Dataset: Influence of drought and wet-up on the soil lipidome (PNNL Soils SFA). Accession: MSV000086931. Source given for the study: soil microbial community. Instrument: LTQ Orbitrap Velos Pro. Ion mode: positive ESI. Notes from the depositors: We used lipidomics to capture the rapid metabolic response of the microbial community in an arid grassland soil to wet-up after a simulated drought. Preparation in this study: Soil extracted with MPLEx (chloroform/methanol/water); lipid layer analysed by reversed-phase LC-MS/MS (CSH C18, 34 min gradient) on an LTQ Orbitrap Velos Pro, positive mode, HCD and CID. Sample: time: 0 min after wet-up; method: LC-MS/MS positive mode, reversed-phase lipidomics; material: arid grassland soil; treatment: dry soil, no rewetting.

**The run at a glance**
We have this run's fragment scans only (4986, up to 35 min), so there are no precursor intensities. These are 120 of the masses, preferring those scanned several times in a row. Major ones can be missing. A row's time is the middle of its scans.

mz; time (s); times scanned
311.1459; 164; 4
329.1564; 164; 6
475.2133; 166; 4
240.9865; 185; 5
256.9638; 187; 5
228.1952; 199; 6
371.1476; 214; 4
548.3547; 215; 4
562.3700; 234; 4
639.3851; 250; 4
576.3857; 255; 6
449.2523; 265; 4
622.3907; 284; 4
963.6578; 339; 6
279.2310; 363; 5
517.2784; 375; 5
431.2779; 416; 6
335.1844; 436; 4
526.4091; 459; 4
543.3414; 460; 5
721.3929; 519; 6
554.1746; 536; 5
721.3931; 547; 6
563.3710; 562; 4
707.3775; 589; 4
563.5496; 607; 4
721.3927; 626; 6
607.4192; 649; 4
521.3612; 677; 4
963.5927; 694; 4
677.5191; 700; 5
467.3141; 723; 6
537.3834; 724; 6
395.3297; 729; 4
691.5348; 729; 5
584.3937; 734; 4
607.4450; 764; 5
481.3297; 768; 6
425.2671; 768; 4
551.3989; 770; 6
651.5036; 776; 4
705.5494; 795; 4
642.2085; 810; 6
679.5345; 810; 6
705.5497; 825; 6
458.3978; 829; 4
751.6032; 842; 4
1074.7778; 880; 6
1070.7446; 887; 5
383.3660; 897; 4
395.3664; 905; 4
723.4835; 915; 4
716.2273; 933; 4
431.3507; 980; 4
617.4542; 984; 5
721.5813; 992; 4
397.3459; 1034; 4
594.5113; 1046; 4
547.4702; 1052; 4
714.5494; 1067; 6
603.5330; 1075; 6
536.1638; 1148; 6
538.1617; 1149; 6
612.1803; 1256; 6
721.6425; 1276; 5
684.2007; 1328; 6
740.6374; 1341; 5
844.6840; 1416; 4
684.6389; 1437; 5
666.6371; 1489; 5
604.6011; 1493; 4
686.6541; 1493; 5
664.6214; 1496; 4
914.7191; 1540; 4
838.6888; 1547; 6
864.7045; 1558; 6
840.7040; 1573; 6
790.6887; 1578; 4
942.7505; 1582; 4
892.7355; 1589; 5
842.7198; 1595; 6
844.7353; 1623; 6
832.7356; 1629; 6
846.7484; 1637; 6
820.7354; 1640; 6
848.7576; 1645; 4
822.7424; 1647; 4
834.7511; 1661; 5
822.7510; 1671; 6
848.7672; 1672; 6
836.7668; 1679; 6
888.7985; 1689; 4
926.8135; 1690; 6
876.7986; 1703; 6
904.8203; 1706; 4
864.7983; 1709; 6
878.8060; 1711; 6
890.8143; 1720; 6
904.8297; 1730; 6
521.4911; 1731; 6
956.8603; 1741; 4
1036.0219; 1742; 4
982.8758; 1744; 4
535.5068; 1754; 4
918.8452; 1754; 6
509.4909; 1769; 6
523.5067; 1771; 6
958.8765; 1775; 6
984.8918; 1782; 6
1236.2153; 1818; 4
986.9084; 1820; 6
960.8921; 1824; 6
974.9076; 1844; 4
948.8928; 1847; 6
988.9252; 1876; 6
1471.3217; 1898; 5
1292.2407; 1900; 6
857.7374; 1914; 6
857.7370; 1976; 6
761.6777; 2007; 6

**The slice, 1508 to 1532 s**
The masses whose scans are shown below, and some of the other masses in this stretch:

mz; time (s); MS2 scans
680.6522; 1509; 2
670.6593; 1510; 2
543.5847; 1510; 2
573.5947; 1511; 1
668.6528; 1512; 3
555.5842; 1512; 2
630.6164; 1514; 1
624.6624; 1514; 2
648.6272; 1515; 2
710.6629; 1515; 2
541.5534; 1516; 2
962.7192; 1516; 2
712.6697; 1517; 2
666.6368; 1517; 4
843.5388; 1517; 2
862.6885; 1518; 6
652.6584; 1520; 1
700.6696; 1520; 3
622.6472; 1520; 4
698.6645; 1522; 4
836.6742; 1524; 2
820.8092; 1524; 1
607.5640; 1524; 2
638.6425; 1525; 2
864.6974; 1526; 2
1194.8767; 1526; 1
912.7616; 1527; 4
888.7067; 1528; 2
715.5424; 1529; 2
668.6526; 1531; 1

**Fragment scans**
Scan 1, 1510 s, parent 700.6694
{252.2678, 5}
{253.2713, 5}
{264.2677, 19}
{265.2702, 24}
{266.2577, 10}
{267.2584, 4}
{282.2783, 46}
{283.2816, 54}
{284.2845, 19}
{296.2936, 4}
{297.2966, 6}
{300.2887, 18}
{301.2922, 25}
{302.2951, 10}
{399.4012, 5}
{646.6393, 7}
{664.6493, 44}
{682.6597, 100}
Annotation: Ion formula probably C43H88NO5+. The selected precursor is its M+2 isotope peak.

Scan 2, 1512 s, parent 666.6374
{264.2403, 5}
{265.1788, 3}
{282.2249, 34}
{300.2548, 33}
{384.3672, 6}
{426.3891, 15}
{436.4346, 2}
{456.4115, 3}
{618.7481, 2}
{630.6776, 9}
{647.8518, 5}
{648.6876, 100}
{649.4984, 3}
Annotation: Ion formula probably C42H84NO4+. Some main peaks are unassigned, so the spectrum may be mixed.

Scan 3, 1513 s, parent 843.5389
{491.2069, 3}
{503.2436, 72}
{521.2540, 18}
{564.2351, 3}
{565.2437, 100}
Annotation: Ion formula probably C53H71N4O5+. Confidence 0.54.
Peak assignments: m/z 503.2436 C32H31N4O2+ | m/z 521.2540 C32H33N4O3+ | m/z 565.2437 C33H33N4O5+

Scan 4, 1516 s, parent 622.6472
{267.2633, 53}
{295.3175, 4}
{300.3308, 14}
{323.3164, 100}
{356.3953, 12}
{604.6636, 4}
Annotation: Ion formula probably C41H84NO2+. This scan alone may not settle the call. Confidence 0.69.

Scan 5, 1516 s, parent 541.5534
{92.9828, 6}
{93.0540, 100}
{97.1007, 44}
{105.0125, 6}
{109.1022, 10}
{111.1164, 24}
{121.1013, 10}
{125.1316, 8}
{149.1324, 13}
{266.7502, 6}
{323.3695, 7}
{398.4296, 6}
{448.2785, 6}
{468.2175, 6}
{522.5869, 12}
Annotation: Tentatively the lipid MG O-32:0 (C35H72O3, [M+H]+). This scan alone may not settle the call. Confidence 0.57.
Peak assignments: m/z 93.0540 C3H9O3+ | m/z 97.1007 C7H13+ | m/z 111.1164 C8H15+ | m/z 121.1013 C9H13+ | m/z 125.1316 C9H17+ | m/z 149.1324 C11H17+

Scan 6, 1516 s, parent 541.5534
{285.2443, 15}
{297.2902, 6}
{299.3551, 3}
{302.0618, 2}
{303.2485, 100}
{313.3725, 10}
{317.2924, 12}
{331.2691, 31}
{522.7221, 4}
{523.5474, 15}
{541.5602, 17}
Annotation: Ion formula probably C35H73O3+. This scan alone may not settle the call. Some main peaks are unassigned, so the spectrum may be mixed.

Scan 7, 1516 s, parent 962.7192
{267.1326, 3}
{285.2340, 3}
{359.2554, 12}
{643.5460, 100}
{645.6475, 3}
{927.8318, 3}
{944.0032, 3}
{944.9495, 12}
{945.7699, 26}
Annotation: Ion formula C63H96NO6+; adduct and structure open. This scan alone may not settle the call.

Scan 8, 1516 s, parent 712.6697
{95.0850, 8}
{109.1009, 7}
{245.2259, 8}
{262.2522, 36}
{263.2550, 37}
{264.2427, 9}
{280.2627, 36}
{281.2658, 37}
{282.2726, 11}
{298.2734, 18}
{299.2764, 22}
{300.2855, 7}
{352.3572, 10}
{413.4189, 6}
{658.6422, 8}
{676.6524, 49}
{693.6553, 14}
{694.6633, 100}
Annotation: Ion formula C44H88NO5+; adduct and structure open. The selected precursor is its M+2 isotope peak.

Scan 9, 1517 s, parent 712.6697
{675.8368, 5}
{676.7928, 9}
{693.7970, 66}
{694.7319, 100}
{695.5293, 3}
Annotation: Ion formula C44H88NO5+; adduct and structure open. The selected precursor is its M+2 isotope peak.

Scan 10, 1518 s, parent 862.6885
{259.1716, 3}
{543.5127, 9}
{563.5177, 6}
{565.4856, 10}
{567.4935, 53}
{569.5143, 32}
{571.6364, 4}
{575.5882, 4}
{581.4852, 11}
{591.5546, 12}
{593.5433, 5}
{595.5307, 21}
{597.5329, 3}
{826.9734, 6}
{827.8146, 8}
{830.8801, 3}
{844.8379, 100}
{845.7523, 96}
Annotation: Ion formula probably C55H92NO6+. This scan alone may not settle the call. Some main peaks are unassigned, so the spectrum may be mixed.

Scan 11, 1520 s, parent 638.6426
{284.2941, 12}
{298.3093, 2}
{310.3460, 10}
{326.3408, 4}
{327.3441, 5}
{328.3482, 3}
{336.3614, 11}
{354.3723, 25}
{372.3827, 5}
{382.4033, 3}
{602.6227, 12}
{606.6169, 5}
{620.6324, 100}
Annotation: Likely the lipid Cer 41:0;O2 (C41H83NO3, [M+H]+). Confidence 0.78.
Peak assignments: m/z 284.2941 C18H38NO+ | m/z 310.3460 C21H44N+ | m/z 326.3408 C21H44NO+ | m/z 336.3614 C23H46N+ | m/z 354.3723 C23H48NO+ | m/z 372.3827 C23H50NO2+ | m/z 602.6227 C41H80NO+ loss of 2 H2O | m/z 606.6169 C40H80NO2+ loss of CH4O | m/z 620.6324 C41H82NO2+ loss of H2O

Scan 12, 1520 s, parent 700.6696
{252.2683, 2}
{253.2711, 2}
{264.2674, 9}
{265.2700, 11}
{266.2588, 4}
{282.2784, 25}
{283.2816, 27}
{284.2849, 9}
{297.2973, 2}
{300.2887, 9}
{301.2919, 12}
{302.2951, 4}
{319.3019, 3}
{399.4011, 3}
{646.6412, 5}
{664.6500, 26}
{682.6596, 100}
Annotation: Ion formula C43H88NO5+; adduct and structure open. The selected precursor is its M+2 isotope peak.

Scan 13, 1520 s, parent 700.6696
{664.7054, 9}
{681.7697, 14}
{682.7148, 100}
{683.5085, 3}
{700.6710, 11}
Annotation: Ion formula probably C43H88NO5+. The selected precursor is its M+2 isotope peak.

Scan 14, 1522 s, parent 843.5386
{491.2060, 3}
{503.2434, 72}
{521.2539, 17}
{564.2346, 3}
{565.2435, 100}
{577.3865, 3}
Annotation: Ion formula probably C53H71N4O5+. Confidence 0.54.
Peak assignments: m/z 503.2434 C32H31N4O2+ | m/z 521.2539 C32H33N4O3+ | m/z 565.2435 C33H33N4O5+

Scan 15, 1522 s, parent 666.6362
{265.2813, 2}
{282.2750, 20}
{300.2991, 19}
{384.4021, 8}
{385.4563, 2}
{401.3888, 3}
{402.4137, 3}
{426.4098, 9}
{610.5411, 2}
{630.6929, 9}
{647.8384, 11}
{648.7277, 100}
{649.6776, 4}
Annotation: Ion formula probably C42H84NO4+. Some main peaks are unassigned, so the spectrum may be mixed.

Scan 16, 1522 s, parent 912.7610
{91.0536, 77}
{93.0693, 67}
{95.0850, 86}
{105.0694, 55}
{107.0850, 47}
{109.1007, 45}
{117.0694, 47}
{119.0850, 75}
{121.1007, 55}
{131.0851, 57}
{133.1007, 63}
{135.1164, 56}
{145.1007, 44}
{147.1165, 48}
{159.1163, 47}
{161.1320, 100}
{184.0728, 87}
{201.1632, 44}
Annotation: Small ions: 161.1320 C12H17+, 159.1163 C12H15+, 147.1165 C11H15+, 145.1007 C11H13+, 135.1164 C10H15+, 133.1007 C10H13+, 131.0851 C10H11+, 121.1007 C9H13+, 119.0850 C9H11+, 117.0694 C9H9+, 109.1007 C8H13+, 107.0850 C8H11+, 105.0694 C8H9+, 95.0850 C7H11+, 93.0693 C7H9+, 91.0536 C7H7+.

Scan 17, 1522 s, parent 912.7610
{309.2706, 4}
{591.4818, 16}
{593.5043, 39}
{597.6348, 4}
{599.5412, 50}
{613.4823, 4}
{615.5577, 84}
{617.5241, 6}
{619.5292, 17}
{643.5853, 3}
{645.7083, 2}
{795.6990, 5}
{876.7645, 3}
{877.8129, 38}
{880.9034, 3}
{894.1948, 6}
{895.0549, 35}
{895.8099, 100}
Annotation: Ion formula C57H102NO7+; adduct and structure open. This scan alone may not settle the call.

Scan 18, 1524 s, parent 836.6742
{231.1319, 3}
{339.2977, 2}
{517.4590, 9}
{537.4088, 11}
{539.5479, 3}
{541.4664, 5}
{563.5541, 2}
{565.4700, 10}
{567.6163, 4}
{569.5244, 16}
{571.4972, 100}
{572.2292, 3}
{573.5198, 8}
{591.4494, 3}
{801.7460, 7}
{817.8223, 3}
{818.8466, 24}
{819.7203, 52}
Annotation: Ion formula C53H90NO6+; adduct and structure open. This scan alone may not settle the call.

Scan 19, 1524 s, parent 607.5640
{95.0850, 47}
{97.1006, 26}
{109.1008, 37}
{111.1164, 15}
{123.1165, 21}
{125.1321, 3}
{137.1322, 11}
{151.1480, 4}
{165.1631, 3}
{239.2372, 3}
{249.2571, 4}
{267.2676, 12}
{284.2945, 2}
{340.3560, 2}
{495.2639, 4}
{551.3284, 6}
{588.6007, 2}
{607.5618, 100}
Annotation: Ion formula C39H75O4+; adduct and structure open. Confidence 1.00. Class: Glycerolipids.
Peak assignments: m/z 95.0850 C7H11+ | m/z 97.1006 C7H13+ | m/z 109.1008 C8H13+ | m/z 111.1164 C8H15+ | m/z 123.1165 C9H15+ | m/z 125.1321 C9H17+ | m/z 137.1322 C10H17+ | m/z 151.1480 C11H19+ | m/z 165.1631 C12H21+ | m/z 239.2372 C16H31O+ | m/z 249.2571 C18H33+ | m/z 267.2676 C18H35O+ | m/z 607.5618 C39H75O4+ precursor

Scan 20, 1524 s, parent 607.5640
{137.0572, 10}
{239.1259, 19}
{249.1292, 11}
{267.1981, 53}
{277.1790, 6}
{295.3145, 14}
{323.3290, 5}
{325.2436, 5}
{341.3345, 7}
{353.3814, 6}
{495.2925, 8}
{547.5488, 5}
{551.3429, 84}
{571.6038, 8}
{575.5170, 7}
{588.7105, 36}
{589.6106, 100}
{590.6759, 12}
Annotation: Ion formula C39H75O4+; adduct and structure open. This scan alone may not settle the call.

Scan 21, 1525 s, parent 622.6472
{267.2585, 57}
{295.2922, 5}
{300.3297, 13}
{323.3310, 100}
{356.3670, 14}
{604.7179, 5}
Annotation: Ion formula probably C41H84NO2+. This scan alone may not settle the call. Confidence 0.69.
Peak assignments: m/z 323.3310 C22H43O+

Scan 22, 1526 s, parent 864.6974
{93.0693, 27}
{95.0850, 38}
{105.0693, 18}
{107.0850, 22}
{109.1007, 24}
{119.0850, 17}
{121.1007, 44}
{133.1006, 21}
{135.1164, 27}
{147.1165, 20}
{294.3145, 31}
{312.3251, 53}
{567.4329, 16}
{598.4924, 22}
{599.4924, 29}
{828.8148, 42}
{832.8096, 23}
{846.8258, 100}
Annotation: Ion formula probably C55H92NO6+. The selected precursor is its M+2 isotope peak. Confidence 0.68.

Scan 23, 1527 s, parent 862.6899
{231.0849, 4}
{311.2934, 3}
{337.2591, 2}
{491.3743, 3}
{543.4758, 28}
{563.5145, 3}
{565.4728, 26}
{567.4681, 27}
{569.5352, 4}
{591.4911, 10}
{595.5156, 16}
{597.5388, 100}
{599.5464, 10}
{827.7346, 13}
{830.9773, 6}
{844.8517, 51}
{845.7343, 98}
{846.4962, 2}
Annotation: Ion formula probably C55H92NO6+.

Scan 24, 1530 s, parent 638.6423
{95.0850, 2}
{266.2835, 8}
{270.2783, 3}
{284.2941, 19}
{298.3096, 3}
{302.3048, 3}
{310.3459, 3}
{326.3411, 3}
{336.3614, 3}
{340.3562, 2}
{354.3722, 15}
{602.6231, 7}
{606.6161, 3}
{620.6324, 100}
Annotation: Likely the lipid Cer 41:0;O2 (C41H83NO3, [M+H]+). Confidence 0.81.
Peak assignments: m/z 266.2835 C18H36N+ | m/z 284.2941 C18H38NO+ | m/z 354.3722 C23H48NO+ | m/z 602.6231 C41H80NO+ loss of 2 H2O | m/z 620.6324 C41H82NO2+ loss of H2O

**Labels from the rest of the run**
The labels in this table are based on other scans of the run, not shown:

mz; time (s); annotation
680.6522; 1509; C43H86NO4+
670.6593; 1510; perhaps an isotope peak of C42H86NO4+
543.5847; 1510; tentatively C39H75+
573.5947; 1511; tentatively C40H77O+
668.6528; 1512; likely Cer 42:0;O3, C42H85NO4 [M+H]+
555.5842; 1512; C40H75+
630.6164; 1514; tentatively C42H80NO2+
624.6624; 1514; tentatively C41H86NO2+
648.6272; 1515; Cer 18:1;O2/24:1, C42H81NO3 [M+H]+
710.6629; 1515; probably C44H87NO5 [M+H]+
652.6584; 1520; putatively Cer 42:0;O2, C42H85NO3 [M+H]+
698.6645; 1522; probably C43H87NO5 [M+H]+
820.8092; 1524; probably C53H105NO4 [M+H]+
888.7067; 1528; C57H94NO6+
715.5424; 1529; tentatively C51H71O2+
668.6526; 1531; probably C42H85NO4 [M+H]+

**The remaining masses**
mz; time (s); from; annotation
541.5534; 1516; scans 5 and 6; tentatively MG O-32:0, C35H72O3 [M+H]+
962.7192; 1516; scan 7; probably C63H96NO6+
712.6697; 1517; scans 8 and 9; perhaps an isotope peak of C44H88NO5+
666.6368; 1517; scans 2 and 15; tentatively C42H84NO4+ (the spectrum may be mixed)
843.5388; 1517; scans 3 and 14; tentatively C53H71N4O5+
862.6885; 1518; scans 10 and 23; tentatively C55H92NO6+ (the spectrum may be mixed)
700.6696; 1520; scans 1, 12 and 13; perhaps an isotope peak of C43H88NO5+
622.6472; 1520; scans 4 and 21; tentatively C41H84NO2+
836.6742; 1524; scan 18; probably C53H90NO6+
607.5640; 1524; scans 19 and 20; C39H75O4+
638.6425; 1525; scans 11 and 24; likely Cer 41:0;O2, C41H83NO3 [M+H]+
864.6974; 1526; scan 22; perhaps an isotope peak of C55H92NO6+
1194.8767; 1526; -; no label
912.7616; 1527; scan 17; probably C57H102NO7+